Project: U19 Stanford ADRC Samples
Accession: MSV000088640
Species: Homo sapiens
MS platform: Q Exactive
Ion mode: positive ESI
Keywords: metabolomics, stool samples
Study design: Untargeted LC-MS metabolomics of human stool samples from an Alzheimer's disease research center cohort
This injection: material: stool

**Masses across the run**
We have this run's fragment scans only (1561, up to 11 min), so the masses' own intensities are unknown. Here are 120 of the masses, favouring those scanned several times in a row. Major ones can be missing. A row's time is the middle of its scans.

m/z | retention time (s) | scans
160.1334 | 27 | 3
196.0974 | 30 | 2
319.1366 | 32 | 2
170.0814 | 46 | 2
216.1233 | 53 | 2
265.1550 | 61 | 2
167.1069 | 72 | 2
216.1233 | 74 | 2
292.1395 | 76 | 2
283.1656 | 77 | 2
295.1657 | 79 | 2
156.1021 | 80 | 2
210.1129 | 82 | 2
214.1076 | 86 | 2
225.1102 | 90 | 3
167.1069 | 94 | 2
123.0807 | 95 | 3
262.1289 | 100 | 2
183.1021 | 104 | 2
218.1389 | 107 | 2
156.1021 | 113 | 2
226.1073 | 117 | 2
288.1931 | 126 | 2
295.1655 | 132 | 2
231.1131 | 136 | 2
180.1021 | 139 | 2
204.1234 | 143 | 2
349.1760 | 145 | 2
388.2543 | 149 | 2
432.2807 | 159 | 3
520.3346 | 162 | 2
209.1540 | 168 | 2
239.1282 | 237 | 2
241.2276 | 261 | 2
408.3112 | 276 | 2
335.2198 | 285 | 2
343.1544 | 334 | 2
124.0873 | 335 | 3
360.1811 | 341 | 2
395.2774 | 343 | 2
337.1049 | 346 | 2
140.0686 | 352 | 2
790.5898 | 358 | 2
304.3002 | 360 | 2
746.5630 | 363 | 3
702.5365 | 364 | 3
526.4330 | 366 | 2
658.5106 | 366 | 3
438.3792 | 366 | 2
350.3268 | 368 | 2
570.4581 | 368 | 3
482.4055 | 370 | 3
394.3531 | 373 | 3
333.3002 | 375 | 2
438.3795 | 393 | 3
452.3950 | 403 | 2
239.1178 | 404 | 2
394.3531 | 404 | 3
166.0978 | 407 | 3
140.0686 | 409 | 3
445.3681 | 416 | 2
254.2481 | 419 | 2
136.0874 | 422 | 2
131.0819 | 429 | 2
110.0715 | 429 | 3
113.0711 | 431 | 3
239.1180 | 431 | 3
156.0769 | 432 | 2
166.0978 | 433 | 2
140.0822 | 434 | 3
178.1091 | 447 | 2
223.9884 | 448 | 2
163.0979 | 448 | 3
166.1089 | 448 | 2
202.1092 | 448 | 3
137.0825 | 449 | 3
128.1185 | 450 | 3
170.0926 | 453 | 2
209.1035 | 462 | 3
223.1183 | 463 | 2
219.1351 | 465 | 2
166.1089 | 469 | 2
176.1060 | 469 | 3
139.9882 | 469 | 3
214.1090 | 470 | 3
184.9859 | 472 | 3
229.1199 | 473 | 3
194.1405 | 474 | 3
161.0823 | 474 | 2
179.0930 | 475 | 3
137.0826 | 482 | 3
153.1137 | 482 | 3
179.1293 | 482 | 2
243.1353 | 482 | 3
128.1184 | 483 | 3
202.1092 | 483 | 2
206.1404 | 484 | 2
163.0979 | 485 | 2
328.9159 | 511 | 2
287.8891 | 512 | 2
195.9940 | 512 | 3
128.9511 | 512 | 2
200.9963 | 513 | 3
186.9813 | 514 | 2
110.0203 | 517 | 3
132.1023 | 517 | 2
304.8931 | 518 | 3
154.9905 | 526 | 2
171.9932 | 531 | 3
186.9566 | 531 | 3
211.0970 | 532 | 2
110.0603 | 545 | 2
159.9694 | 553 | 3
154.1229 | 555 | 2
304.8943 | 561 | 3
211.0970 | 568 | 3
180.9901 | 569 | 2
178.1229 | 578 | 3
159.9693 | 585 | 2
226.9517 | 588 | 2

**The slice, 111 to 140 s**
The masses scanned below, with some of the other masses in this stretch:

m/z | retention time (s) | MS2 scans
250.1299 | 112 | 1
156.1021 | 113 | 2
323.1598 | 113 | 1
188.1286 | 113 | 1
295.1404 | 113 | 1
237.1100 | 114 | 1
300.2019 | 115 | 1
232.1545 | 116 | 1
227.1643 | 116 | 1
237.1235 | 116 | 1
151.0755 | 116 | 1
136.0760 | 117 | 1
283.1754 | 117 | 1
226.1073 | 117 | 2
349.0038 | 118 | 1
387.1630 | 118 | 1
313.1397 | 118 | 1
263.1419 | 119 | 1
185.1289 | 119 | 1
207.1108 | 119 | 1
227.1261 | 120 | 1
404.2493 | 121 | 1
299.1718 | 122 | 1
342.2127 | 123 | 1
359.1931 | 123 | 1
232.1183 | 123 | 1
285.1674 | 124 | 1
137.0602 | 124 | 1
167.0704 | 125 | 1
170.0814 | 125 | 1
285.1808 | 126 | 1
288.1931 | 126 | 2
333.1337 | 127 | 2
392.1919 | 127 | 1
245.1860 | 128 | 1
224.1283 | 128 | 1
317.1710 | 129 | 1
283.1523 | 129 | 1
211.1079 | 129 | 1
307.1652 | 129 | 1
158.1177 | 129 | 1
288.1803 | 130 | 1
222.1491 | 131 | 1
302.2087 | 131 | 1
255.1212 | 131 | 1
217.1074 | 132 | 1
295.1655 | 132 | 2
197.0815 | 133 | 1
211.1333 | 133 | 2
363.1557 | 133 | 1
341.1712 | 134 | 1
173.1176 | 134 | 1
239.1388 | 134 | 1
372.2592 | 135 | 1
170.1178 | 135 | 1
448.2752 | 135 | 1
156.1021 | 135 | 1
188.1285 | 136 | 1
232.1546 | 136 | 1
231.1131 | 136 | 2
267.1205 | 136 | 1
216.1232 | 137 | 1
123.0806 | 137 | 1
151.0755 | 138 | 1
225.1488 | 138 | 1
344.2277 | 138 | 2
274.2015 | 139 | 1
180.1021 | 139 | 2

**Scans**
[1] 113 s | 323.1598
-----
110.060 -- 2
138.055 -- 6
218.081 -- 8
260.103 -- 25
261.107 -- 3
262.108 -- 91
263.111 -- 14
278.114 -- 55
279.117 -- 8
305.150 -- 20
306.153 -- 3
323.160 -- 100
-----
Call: Precursor loses H2O to 305.150. Low-mass fragments fit 138.055 C7H8NO2+.

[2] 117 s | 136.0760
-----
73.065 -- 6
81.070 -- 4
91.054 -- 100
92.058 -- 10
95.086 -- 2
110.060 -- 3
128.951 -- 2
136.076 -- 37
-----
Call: Ion formula C8H10NO+; adduct and structure open. Estimated probability 0.99.
Peak assignments:
81.070 = C6H9+ (C2HNO lost)
91.054 = C7H7+ (CH3NO lost)
136.076 = C8H10NO+ (precursor)

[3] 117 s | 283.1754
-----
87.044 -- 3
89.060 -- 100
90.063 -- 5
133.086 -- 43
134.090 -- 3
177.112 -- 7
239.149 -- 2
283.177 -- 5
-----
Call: Neutral formula C12H26O7 ([M+H]+); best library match Hexaethylene glycol, SMILES OCCOCCOCCOCCOCCOCCO.
Peak assignments:
87.044 = C4H7O2+
89.060 = C4H9O2+ (C8H18O5 lost)
133.086 = C6H13O3+ (C6H14O4 lost)
177.112 = C8H17O4+ (C4H10O3 lost)
239.149 = C10H23O6+ (C2H4O lost)
283.177 = C12H27O7+ (precursor)

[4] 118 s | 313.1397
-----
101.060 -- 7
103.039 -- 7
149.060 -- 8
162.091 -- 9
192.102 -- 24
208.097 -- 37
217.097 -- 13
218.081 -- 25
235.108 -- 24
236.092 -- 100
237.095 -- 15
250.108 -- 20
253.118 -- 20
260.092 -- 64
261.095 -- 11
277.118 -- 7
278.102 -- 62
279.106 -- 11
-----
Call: C14H21N2O6+; most likely C14H20N2O6 as [M+H]+. No structure assigned. Estimated probability 0.85.
Peak assignments:
101.060 = C5H9O2+
103.039 = C4H7O3+
149.060 = C9H9O2+ (C5H12N2O4 lost)
162.091 = C10H12NO+ (C4H9NO5 lost)
192.102 = C11H14NO2+ (C3H7NO4 lost)
208.097 = C11H14NO3+ (C3H7NO3 lost)
217.097 = C12H13N2O2+
218.081 = C12H12NO3+
235.108 = C12H15N2O3+ (C2H6O3 lost)
236.092 = C12H14NO4+ (C2H7NO2 lost)
250.108 = C13H16NO4+ (CH5NO2 lost)
253.118 = C12H17N2O4+ (C2H4O2 lost)
260.092 = C14H14NO4+ (2 H2O + NH3 lost)
277.118 = C14H17N2O4+ (2 H2O lost)
278.102 = C14H16NO5+ (H2O + NH3 lost)

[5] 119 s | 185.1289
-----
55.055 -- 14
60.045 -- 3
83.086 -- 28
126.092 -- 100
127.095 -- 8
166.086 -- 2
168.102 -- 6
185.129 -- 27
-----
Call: Ion formula C9H17N2O2+; adduct and structure open. Estimated probability 0.94.
Peak assignments:
55.055 = C4H7+ (C5H10N2O2 lost)
83.086 = C6H11+ (C3H6N2O2 lost)
126.092 = C7H12NO+ (C2H5NO lost)
168.102 = C9H14NO2+ (NH3 lost)
185.129 = C9H17N2O2+ (precursor)

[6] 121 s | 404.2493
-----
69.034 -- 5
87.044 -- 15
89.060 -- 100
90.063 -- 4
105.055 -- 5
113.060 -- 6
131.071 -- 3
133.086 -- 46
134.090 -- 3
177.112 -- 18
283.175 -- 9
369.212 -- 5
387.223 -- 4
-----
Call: C16H38NO10+; most likely C16H34O10 as [M+NH4]+. No structure assigned. Estimated probability 0.97. Class: Organooxygen compounds.
Peak assignments:
69.034 = C4H5O+
87.044 = C4H7O2+
89.060 = C4H9O2+
105.055 = C4H9O3+
113.060 = C6H9O2+
133.086 = C6H13O3+
177.112 = C8H17O4+
283.175 = C12H27O7+ (C4H11NO3 lost)
369.212 = C16H33O9+ (H2O + NH3 lost)
387.223 = C16H35O10+ (NH3 lost)

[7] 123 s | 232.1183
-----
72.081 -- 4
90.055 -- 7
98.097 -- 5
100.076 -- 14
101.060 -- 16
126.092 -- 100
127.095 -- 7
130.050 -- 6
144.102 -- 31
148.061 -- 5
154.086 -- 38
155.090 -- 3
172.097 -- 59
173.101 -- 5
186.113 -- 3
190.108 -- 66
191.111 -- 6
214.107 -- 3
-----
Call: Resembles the [M+H]+ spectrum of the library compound (CC(=O)OC(C)C(NC(C)C(=O)O)C(=O)O, m/z 234.0972); the precursor differs by +CH2 -O. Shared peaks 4, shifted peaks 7. Likely C10H17NO5, observed as [M+H]+. Treat the relationship as a lead only.
Peak assignments:
98.097 = C6H12N+ (C4H6O5 lost)
100.076 = C5H10NO+ (C5H8O4 lost)
126.092 = C7H12NO+ (C3H6O4 lost)
130.050 = C5H8NO3+ (C5H10O2 lost)
144.102 = C7H14NO2+ (C3H4O3 lost)
154.086 = C8H12NO2+ (C2H6O3 lost)
172.097 = C8H14NO3+ (C2H4O2 lost)
186.113 = C9H16NO3+ (CH2O2 lost)
190.108 = C8H16NO4+ (C2H2O lost)
214.107 = C10H16NO4+ (H2O lost)

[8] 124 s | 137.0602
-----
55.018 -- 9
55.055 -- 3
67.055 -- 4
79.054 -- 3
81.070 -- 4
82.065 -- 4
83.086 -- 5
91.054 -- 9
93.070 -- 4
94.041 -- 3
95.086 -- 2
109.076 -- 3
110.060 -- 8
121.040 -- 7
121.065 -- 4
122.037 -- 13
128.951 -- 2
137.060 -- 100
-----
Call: Ion formula C8H9O2+; adduct and structure open. Estimated probability 0.98.
Peak assignments:
55.018 = C3H3O+ (C5H6O lost)
55.055 = C4H7+ (C4H2O2 lost)
67.055 = C5H7+ (C3H2O2 lost)
79.054 = C6H7+ (C2H2O2 lost)
81.070 = C6H9+ (C2O2 lost)
91.054 = C7H7+ (CH2O2 lost)
93.070 = C7H9+ (CO2 lost)
94.041 = C6H6O+•
122.037 = C7H6O2+•
137.060 = C8H9O2+ (precursor)

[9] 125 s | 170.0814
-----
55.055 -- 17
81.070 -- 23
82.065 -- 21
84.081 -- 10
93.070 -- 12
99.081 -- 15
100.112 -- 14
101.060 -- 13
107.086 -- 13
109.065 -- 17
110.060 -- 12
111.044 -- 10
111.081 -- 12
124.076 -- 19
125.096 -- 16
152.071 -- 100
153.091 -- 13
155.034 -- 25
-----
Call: C8H12NO3+; most likely C8H11NO3 as [M+H]+. No structure assigned. Estimated probability 0.88.
Peak assignments:
55.055 = C4H7+ (C4H5NO3 lost)
81.070 = C6H9+ (C2H3NO3 lost)
82.065 = C5H8N+ (C3H4O3 lost)
84.081 = C5H10N+ (C3H2O3 lost)
93.070 = C7H9+ (CH3NO3 lost)
99.081 = C6H11O+ (C2HNO2 lost)
101.060 = C5H9O2+ (C3H3NO lost)
109.065 = C7H9O+ (CH3NO2 lost)
110.060 = C6H8NO+ (C2H4O2 lost)
111.044 = C6H7O2+ (C2H5NO lost)
111.081 = C7H11O+ (CHNO2 lost)
124.076 = C7H10NO+ (CH2O2 lost)
152.071 = C8H10NO2+ (H2O lost)

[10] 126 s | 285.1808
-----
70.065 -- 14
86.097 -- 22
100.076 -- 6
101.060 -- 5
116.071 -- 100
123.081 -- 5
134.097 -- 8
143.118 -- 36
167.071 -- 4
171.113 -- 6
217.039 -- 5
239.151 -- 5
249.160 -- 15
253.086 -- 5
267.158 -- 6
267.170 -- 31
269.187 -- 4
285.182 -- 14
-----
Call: Ion formula C14H25N2O4+; adduct and structure open. Estimated probability 0.99. Class: Carboxylic acids and derivatives.
Peak assignments:
70.065 = C4H8N+
86.097 = C5H12N+ (C9H13NO4 lost)
100.076 = C5H10NO+ (C9H15NO3 lost)
101.060 = C5H9O2+ (C9H16N2O2 lost)
116.071 = C5H10NO2+ (C9H15NO2 lost)
123.081 = C8H11O+ (C6H14N2O3 lost)
134.097 = C9H12N+ (C5H13NO4 lost)
143.118 = C7H15N2O+ (C7H10O3 lost)
167.071 = C9H11O3+ (C5H14N2O lost)
171.113 = C8H15N2O2+ (C6H10O2 lost)
249.160 = C14H21N2O2+ (2 H2O lost)
267.170 = C14H23N2O3+ (H2O lost)
285.182 = C14H25N2O4+ (precursor)

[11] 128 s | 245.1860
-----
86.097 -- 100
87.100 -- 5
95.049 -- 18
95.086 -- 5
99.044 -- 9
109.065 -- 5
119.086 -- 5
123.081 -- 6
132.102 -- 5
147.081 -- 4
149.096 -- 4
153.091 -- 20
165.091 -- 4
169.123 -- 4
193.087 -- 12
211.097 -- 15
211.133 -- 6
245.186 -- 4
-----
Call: C12H25N2O3+; most likely C12H24N2O3 as [M+H]+. No structure assigned. Estimated probability 0.90. Class: Carboxylic acids and derivatives.
Peak assignments:
86.097 = C5H12N+ (C7H13NO3 lost)
95.049 = C6H7O+
95.086 = C7H11+ (C5H14N2O3 lost)
99.044 = C5H7O2+ (C7H18N2O lost)
109.065 = C7H9O+
119.086 = C9H11+
123.081 = C8H11O+
132.102 = C6H14NO2+ (C6H11NO lost)
149.096 = C10H13O+
153.091 = C9H13O2+
169.123 = C10H17O2+ (C2H8N2O lost)
245.186 = C12H25N2O3+ (precursor)
Candidates for C12H24N2O3 [M+H]+, with the chance of each:
25% Leucylleucine, CC(C)CC(N)C(=O)NC(CC(C)C)C(=O)O
11% H-Leu-Ile-OH, CCC(C)C(NC(=O)C(N)CC(C)C)C(=O)O
5% H-Ile-Leu-OH, CCC(C)C(N)C(=O)NC(CC(C)C)C(=O)O
59% other

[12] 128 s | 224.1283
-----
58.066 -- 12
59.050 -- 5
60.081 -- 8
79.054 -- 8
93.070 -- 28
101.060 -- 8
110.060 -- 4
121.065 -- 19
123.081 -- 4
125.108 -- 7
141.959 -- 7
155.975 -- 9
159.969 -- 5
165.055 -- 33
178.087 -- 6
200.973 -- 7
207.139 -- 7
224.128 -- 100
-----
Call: Ion formula C12H18NO3+; adduct and structure open. Estimated probability 1.00.
Peak assignments:
58.066 = C3H8N+ (C9H10O3 lost)
59.050 = C3H7O+ (C9H11NO2 lost)
60.081 = C3H10N+ (C9H8O3 lost)
79.054 = C6H7+ (C6H11NO3 lost)
93.070 = C7H9+ (C5H9NO3 lost)
101.060 = C5H9O2+ (C7H9NO lost)
110.060 = C6H8NO+ (C6H10O2 lost)
121.065 = C8H9O+ (C4H9NO2 lost)
123.081 = C8H11O+ (C4H7NO2 lost)
165.055 = C9H9O3+ (C3H9N lost)
178.087 = C10H12NO2+ (C2H6O lost)
224.128 = C12H18NO3+ (precursor)

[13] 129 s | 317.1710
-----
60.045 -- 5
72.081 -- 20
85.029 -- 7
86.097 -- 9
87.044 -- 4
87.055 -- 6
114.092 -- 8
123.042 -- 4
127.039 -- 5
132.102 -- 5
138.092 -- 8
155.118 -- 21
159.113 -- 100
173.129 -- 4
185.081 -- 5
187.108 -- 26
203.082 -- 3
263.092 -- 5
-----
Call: Ranked ion formulas (unconfirmed): C14H25N2O6+, score 0.67. The first would be C14H24N2O6 as [M+H]+. Under C14H25N2O6+: assigned product ions: 187.108 C8H15N2O3+, 185.081 C9H13O4+, 173.129 C8H17N2O2+, 159.113 C7H15N2O2+, 155.118 C8H15N2O+, 138.092 C8H12NO+, 132.102 C6H14NO2+, 127.039 C6H7O3+, 114.092 C6H12NO+, 87.055 C3H7N2O+, 87.044 C4H7O2+, 86.097 C5H12N+, 85.029 C4H5O2+, 72.081 C4H10N+, 60.045 C2H6NO+. Precursor loses C6H10O5 to 155.118.

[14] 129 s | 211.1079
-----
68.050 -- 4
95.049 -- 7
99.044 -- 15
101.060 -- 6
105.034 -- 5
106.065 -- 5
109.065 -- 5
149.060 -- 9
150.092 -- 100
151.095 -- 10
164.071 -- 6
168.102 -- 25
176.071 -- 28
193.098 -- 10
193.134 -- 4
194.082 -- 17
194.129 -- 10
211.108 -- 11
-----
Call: C10H15N2O3+; most likely C10H14N2O3 as [M+H]+. No structure assigned. Estimated probability 0.92.
Peak assignments:
68.050 = C4H6N+ (C6H9NO3 lost)
95.049 = C6H7O+ (C4H8N2O2 lost)
99.044 = C5H7O2+ (C5H8N2O lost)
101.060 = C5H9O2+ (C5H6N2O lost)
105.034 = C7H5O+ (C3H10N2O2 lost)
106.065 = C7H8N+ (C3H7NO3 lost)
109.065 = C7H9O+ (C3H6N2O2 lost)
149.060 = C9H9O2+ (CH6N2O lost)
150.092 = C9H12NO+ (CH3NO2 lost)
164.071 = C9H10NO2+ (CH5NO lost)
168.102 = C9H14NO2+ (HNCO lost)
176.071 = C10H10NO2+ (H2O + NH3 lost)
193.098 = C10H13N2O2+ (H2O lost)
194.082 = C10H12NO3+ (NH3 lost)
211.108 = C10H15N2O3+ (precursor)

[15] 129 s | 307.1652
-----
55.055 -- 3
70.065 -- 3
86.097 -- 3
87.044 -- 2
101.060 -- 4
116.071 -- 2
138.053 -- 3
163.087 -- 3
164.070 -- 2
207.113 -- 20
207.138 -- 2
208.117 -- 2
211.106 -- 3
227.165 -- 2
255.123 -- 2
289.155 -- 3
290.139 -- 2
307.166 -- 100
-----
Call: C16H23N2O4+; most likely C16H22N2O4 as [M+H]+. No structure assigned. Estimated probability 0.72.
Peak assignments:
55.055 = C4H7+
70.065 = C4H8N+
86.097 = C5H12N+
87.044 = C4H7O2+
101.060 = C5H9O2+
116.071 = C5H10NO2+ (C11H13NO2 lost)
163.087 = C9H11N2O+ (C7H12O3 lost)
164.070 = C9H10NO2+ (C7H13NO2 lost)
207.113 = C11H15N2O2+ (C5H8O2 lost)
207.138 = C13H19O2+ (C3H4N2O2 lost)
289.155 = C16H21N2O3+ (H2O lost)
290.139 = C16H20NO4+ (NH3 lost)
307.166 = C16H23N2O4+ (precursor)
Candidates for C16H22N2O4 [M+H]+, with the chance of each:
19% CC(C)(C)OC(=O)N1CCN(c2ccc(C(=O)O)cc2)CC1
81% other

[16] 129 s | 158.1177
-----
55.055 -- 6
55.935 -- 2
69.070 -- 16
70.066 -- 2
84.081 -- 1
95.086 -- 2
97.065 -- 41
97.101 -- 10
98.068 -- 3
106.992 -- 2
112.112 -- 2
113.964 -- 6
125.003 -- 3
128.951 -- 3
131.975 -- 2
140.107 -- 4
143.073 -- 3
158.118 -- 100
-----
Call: Ion formula C8H16NO2+; adduct and structure open. Estimated probability 1.00.
Peak assignments:
55.055 = C4H7+ (C4H9NO2 lost)
69.070 = C5H9+ (C3H7NO2 lost)
70.066 = C4H8N+ (C4H8O2 lost)
95.086 = C7H11+ (CH5NO2 lost)
97.065 = C6H9O+ (C2H7NO lost)
97.101 = C7H13+ (CH3NO2 lost)
112.112 = C7H14N+ (CH2O2 lost)
140.107 = C8H14NO+ (H2O lost)
158.118 = C8H16NO2+ (precursor)

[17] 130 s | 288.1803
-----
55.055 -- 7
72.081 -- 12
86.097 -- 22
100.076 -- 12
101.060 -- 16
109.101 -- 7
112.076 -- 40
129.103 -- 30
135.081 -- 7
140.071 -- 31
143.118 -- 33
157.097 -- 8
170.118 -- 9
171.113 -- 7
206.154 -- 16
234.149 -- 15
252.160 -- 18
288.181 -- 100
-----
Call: Precursor loses 2 H2O to 252.160, 3 H2O to 234.149. Low-mass fragments fit 170.118 C9H16NO2+, 143.118 C7H15N2O+, 140.071 C7H10NO2+, 129.103 C6H13N2O+, 112.076 C6H10NO+, 109.101 C8H13+, 101.060 C5H9O2+, 100.076 C5H10NO+, 86.097 C5H12N+, 72.081 C4H10N+, 55.055 C4H7+.

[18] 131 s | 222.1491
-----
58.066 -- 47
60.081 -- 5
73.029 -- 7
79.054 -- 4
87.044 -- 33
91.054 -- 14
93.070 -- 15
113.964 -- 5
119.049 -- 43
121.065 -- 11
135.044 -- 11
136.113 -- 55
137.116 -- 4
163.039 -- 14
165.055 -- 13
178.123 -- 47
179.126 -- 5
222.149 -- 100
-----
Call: Ion formula C13H20NO2+; adduct and structure open. Estimated probability 0.99.
Peak assignments:
58.066 = C3H8N+ (C10H12O2 lost)
60.081 = C3H10N+ (C10H10O2 lost)
73.029 = C3H5O2+ (C10H15N lost)
79.054 = C6H7+ (C7H13NO2 lost)
87.044 = C4H7O2+ (C9H13N lost)
91.054 = C7H7+ (C6H13NO2 lost)
93.070 = C7H9+ (C6H11NO2 lost)
119.049 = C8H7O+ (C5H13NO lost)
121.065 = C8H9O+ (C5H11NO lost)
135.044 = C8H7O2+ (C5H13N lost)
136.113 = C9H14N+ (C4H6O2 lost)
178.123 = C11H16NO+ (C2H4O lost)
222.149 = C13H20NO2+ (precursor)

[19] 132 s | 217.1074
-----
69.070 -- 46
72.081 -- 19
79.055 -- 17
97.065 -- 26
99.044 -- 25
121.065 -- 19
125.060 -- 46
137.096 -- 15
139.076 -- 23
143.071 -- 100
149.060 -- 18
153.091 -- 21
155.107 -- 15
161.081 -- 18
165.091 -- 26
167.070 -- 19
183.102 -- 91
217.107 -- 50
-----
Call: Ion formula C10H17O5+; adduct and structure open. Estimated probability 0.92.
Peak assignments:
69.070 = C5H9+ (C5H8O5 lost)
79.055 = C6H7+ (C4H10O5 lost)
97.065 = C6H9O+ (C4H8O4 lost)
99.044 = C5H7O2+ (C5H10O3 lost)
121.065 = C8H9O+
125.060 = C7H9O2+ (C3H8O3 lost)
137.096 = C9H13O+ (CH4O4 lost)
139.076 = C8H11O2+ (C2H6O3 lost)
143.071 = C7H11O3+ (C3H6O2 lost)
149.060 = C9H9O2+
153.091 = C9H13O2+ (CH2O2 + H2O lost)
155.107 = C9H15O2+ (CH2O3 lost)
161.081 = C7H13O4+ (C3H4O lost)
167.070 = C9H11O3+
217.107 = C10H17O5+ (precursor)

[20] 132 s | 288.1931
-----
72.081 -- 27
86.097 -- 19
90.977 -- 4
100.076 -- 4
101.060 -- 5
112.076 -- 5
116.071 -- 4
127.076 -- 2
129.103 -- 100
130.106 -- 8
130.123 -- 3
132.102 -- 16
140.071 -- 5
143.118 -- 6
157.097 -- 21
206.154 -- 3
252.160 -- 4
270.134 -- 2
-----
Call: C13H26N3O4+; most likely C13H25N3O4 as [M+H]+. No structure assigned. Estimated probability 0.96.
Peak assignments:
72.081 = C4H10N+
86.097 = C5H12N+
101.060 = C5H9O2+ (C8H17N3O2 lost)
112.076 = C6H10NO+ (C7H16N2O3 lost)
116.071 = C5H10NO2+ (C8H16N2O2 lost)
129.103 = C6H13N2O+ (C7H13NO3 lost)
132.102 = C6H14NO2+ (C7H12N2O2 lost)
140.071 = C7H10NO2+ (C6H16N2O2 lost)
143.118 = C7H15N2O+ (C6H11NO3 lost)
157.097 = C7H13N2O2+ (C6H13NO2 lost)
Candidates for C13H25N3O4 [M+H]+, with the chance of each:
32% Gly-Val-Leu, CC(C)CC(NC(=O)C(NC(=O)CN)C(C)C)C(=O)O
7% Gly-Val-Ile, CCC(C)C(NC(=O)C(NC(=O)CN)C(C)C)C(=O)O
61% other

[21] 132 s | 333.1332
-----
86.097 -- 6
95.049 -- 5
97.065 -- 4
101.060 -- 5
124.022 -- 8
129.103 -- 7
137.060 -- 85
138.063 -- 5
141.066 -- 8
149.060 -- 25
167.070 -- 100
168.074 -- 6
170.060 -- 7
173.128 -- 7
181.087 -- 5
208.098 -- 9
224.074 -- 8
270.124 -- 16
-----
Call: Ion formula C18H21O6+; adduct and structure open. Estimated probability 1.00.
Peak assignments:
95.049 = C6H7O+
97.065 = C6H9O+
101.060 = C5H9O2+
137.060 = C8H9O2+ (C10H12O4 lost)
149.060 = C9H9O2+ (C9H12O4 lost)
167.070 = C9H11O3+ (C9H10O3 lost)
181.087 = C10H13O3+ (C8H8O3 lost)

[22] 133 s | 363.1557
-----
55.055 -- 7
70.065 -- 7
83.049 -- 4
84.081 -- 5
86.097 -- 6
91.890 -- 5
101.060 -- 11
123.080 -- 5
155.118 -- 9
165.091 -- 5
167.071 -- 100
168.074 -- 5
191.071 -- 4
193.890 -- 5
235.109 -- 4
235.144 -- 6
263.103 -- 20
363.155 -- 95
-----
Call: Ranked ion formulas (unconfirmed): C18H23N2O6+, score 0.64. The first would be C18H22N2O6 as [M+H]+. Under C18H23N2O6+: fragment formulas: 263.103 C13H15N2O4+, 235.144 C13H19N2O2+, 191.071 C11H11O3+, 167.071 C9H11O3+, 165.091 C10H13O2+, 155.118 C8H15N2O+, 123.080 C8H11O+, 101.060 C5H9O2+, 86.097 C5H12N+, 84.081 C5H10N+, 83.049 C5H7O+, 70.065 C4H8N+, 55.055 C4H7+.

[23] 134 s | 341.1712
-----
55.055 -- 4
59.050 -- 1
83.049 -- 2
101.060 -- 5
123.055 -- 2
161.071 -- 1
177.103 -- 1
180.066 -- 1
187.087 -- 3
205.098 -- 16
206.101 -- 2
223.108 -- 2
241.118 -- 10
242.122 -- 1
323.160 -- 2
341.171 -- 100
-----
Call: C16H25N2O6+; most likely C16H24N2O6 as [M+H]+. No structure assigned. Estimated probability 0.77.
Peak assignments:
55.055 = C4H7+
59.050 = C3H7O+
83.049 = C5H7O+
101.060 = C5H9O2+
123.055 = C6H7N2O+
177.103 = C10H13N2O+ (C6H12O5 lost)
187.087 = C11H11N2O+
205.098 = C11H13N2O2+ (C5H12O4 lost)
223.108 = C11H15N2O3+ (C5H10O3 lost)
241.118 = C11H17N2O4+ (C5H8O2 lost)
323.160 = C16H23N2O5+ (H2O lost)
341.171 = C16H25N2O6+ (precursor)

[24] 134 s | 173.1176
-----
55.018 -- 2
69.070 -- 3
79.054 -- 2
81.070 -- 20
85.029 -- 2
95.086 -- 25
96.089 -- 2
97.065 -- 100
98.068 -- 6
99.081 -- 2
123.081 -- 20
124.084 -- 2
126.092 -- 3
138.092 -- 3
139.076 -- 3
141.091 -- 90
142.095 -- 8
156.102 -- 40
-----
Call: C9H17O3+; most likely C9H16O3 as [M+H]+. No structure assigned. Estimated probability 0.96.
Peak assignments:
81.070 = C6H9+ (C3H8O3 lost)
95.086 = C7H11+ (C2H6O3 lost)
97.065 = C6H9O+ (C3H8O2 lost)
123.081 = C8H11O+
141.091 = C8H13O2+ (CH4O lost)
Candidates for C9H16O3 [M+H]+, with the chance of each:
11% methyl 3-(oxan-3-yl)propanoate, COC(=O)CCC1CCCOC1
89% other

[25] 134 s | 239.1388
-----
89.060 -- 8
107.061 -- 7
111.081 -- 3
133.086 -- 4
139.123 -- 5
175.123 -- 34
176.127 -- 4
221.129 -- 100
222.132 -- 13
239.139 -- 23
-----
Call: C12H19N2O3+; most likely C12H18N2O3 as [M+H]+. No structure assigned. Estimated probability 0.98.
Peak assignments:
107.061 = C6H7N2+ (C6H12O3 lost)
139.123 = C8H15N2+ (C4H4O3 lost)
175.123 = C11H15N2+ (CH2O2 + H2O lost)
221.129 = C12H17N2O2+ (H2O lost)
239.139 = C12H19N2O3+ (precursor)

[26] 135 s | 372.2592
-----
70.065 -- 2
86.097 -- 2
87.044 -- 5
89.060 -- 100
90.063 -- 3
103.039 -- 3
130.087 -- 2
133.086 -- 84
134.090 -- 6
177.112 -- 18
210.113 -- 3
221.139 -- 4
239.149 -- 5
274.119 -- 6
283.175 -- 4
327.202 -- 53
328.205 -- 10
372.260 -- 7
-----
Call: C16H38NO8+; most likely C16H34O8 as [M+NH4]+. No structure assigned. Estimated probability 0.87. Class: Organooxygen compounds.
Peak assignments:
87.044 = C4H7O2+
89.060 = C4H9O2+
133.086 = C6H13O3+
177.112 = C8H17O4+
239.149 = C10H23O6+ (C6H15NO2 lost)
283.175 = C12H27O7+ (C4H11NO lost)
327.202 = C14H31O8+ (C2H7N lost)
372.260 = C16H38NO8+ (precursor)

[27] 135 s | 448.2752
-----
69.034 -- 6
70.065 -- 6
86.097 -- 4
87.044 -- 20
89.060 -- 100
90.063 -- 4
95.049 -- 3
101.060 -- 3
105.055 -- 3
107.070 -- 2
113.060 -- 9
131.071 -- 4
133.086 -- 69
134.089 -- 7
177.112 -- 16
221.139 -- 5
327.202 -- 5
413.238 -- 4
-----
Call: Low-mass fragments fit 133.086 C6H13O3+, 113.060 C6H9O2+, 89.060 C4H9O2+, 87.044 C4H7O2+, 70.065 C4H8N+, 69.034 C4H5O+.

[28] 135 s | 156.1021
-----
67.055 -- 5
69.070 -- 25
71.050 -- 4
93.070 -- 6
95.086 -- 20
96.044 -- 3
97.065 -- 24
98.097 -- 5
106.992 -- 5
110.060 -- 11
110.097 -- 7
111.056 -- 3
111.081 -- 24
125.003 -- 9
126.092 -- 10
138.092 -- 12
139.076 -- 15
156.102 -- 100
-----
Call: Ion formula C8H14NO2+; adduct and structure open. Estimated probability 1.00.
Peak assignments:
67.055 = C5H7+ (C3H7NO2 lost)
69.070 = C5H9+ (C3H5NO2 lost)
71.050 = C4H7O+ (C4H7NO lost)
93.070 = C7H9+ (CH5NO2 lost)
95.086 = C7H11+ (CH3NO2 lost)
96.044 = C5H6NO+ (C3H8O lost)
97.065 = C6H9O+ (C2H5NO lost)
98.097 = C6H12N+ (C2H2O2 lost)
110.060 = C6H8NO+ (C2H6O lost)
110.097 = C7H12N+ (CH2O2 lost)
111.081 = C7H11O+ (CH3NO lost)
126.092 = C7H12NO+ (CH2O lost)
138.092 = C8H12NO+ (H2O lost)
139.076 = C8H11O2+ (NH3 lost)
156.102 = C8H14NO2+ (precursor)

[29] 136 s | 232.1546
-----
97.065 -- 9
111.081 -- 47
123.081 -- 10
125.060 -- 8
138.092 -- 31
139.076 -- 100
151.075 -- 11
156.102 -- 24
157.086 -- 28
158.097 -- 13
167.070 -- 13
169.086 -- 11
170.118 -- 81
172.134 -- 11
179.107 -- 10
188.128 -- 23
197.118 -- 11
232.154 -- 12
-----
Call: Ion formula C11H22NO4+; adduct and structure open. Estimated probability 1.00.
Peak assignments:
97.065 = C6H9O+ (C5H13NO3 lost)
111.081 = C7H11O+ (C4H11NO3 lost)
123.081 = C8H11O+
125.060 = C7H9O2+
139.076 = C8H11O2+
151.075 = C9H11O2+
156.102 = C8H14NO2+ (C3H8O2 lost)
157.086 = C8H13O3+ (C3H9NO lost)
169.086 = C9H13O3+
170.118 = C9H16NO2+ (C2H6O2 lost)
172.134 = C9H18NO2+ (C2H4O2 lost)
179.107 = C11H15O2+ (2 H2O + NH3 lost)
188.128 = C9H18NO3+ (C2H4O lost)
197.118 = C11H17O3+ (H2O + NH3 lost)
232.154 = C11H22NO4+ (precursor)

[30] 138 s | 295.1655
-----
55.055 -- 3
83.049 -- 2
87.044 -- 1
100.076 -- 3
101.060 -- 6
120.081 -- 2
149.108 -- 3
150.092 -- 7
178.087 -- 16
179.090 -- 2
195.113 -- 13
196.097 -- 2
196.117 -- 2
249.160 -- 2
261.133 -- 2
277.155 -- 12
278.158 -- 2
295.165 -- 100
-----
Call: Ion formula C15H23N2O4+; adduct and structure open. Estimated probability 0.99.
Peak assignments:
55.055 = C4H7+
83.049 = C5H7O+
87.044 = C4H7O2+
100.076 = C5H10NO+ (C10H13NO3 lost)
101.060 = C5H9O2+ (C10H14N2O2 lost)
120.081 = C8H10N+ (C7H13NO4 lost)
149.108 = C9H13N2+ (C6H10O4 lost)
150.092 = C9H12NO+ (C6H11NO3 lost)
178.087 = C10H12NO2+ (C5H11NO2 lost)
195.113 = C10H15N2O2+ (C5H8O2 lost)
196.097 = C10H14NO3+ (C5H9NO lost)
249.160 = C14H21N2O2+ (CH2O2 lost)
277.155 = C15H21N2O3+ (H2O lost)
295.165 = C15H23N2O4+ (precursor)

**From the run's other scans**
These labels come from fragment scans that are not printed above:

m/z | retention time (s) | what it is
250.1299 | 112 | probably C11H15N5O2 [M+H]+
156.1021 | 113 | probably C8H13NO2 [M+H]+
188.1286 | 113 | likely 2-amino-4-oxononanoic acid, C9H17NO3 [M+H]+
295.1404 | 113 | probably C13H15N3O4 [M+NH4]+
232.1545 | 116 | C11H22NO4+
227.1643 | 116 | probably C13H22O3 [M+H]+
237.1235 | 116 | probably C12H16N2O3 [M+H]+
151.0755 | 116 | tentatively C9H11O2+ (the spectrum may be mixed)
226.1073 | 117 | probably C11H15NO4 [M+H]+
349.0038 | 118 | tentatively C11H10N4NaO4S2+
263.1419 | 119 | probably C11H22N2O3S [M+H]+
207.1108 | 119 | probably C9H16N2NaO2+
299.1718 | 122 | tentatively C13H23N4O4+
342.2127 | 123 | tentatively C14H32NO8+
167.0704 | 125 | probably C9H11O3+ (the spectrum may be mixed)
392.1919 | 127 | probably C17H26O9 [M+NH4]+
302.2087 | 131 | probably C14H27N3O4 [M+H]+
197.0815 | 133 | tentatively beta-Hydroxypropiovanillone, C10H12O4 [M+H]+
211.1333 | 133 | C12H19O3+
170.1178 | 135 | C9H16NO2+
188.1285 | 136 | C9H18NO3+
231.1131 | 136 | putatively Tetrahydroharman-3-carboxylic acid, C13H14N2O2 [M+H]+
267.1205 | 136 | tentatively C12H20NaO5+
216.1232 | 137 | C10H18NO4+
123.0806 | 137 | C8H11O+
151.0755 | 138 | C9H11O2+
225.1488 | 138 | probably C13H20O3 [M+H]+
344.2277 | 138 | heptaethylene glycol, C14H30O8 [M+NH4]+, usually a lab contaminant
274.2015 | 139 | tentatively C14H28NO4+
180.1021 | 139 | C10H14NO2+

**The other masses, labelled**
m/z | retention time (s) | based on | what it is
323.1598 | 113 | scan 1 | unknown
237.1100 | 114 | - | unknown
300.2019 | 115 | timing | probably [M+NH4]+ of the molecule that gives 283.1754 (putatively Hexaethylene glycol), usually a lab contaminant
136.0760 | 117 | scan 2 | C8H10NO+
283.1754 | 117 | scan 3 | putatively Hexaethylene glycol, C12H26O7 [M+H]+, usually a lab contaminant
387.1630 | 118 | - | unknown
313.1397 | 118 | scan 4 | probably C14H20N2O6 [M+H]+
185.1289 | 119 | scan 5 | C9H17N2O2+
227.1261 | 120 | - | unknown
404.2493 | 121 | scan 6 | probably C16H34O10 [M+NH4]+
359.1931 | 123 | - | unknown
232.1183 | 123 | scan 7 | probably C10H17NO5 [M+H]+
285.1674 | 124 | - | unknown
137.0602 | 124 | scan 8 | C8H9O2+
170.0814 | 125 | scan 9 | probably C8H11NO3 [M+H]+
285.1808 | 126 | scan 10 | C14H25N2O4+
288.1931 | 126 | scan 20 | probably C13H25N3O4 [M+H]+
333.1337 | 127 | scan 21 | C18H21O6+
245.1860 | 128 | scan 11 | probably C12H24N2O3 [M+H]+
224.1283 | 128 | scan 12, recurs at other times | C12H18NO3+ (perhaps background, or a peak's tail)
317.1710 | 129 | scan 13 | unknown
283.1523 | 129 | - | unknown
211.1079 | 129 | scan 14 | probably C10H14N2O3 [M+H]+
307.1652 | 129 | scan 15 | probably C16H22N2O4 [M+H]+
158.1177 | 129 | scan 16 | C8H16NO2+
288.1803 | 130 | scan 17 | unknown
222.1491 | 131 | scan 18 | C13H20NO2+
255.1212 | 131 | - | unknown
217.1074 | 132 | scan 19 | C10H17O5+
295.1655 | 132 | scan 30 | C15H23N2O4+
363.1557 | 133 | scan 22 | unknown
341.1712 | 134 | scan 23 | probably C16H24N2O6 [M+H]+
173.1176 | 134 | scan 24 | probably C9H16O3 [M+H]+
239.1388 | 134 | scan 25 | probably C12H18N2O3 [M+H]+
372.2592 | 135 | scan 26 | probably C16H34O8 [M+NH4]+
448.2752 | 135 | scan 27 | unknown
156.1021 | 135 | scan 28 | C8H14NO2+
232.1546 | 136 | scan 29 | C11H22NO4+

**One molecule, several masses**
- At 117 s, 2 masses probably come from one molecule, putatively Hexaethylene glycol (C12H26O7), usually a lab contaminant: 283.1754 [M+H]+ and 300.2019 [M+NH4]+.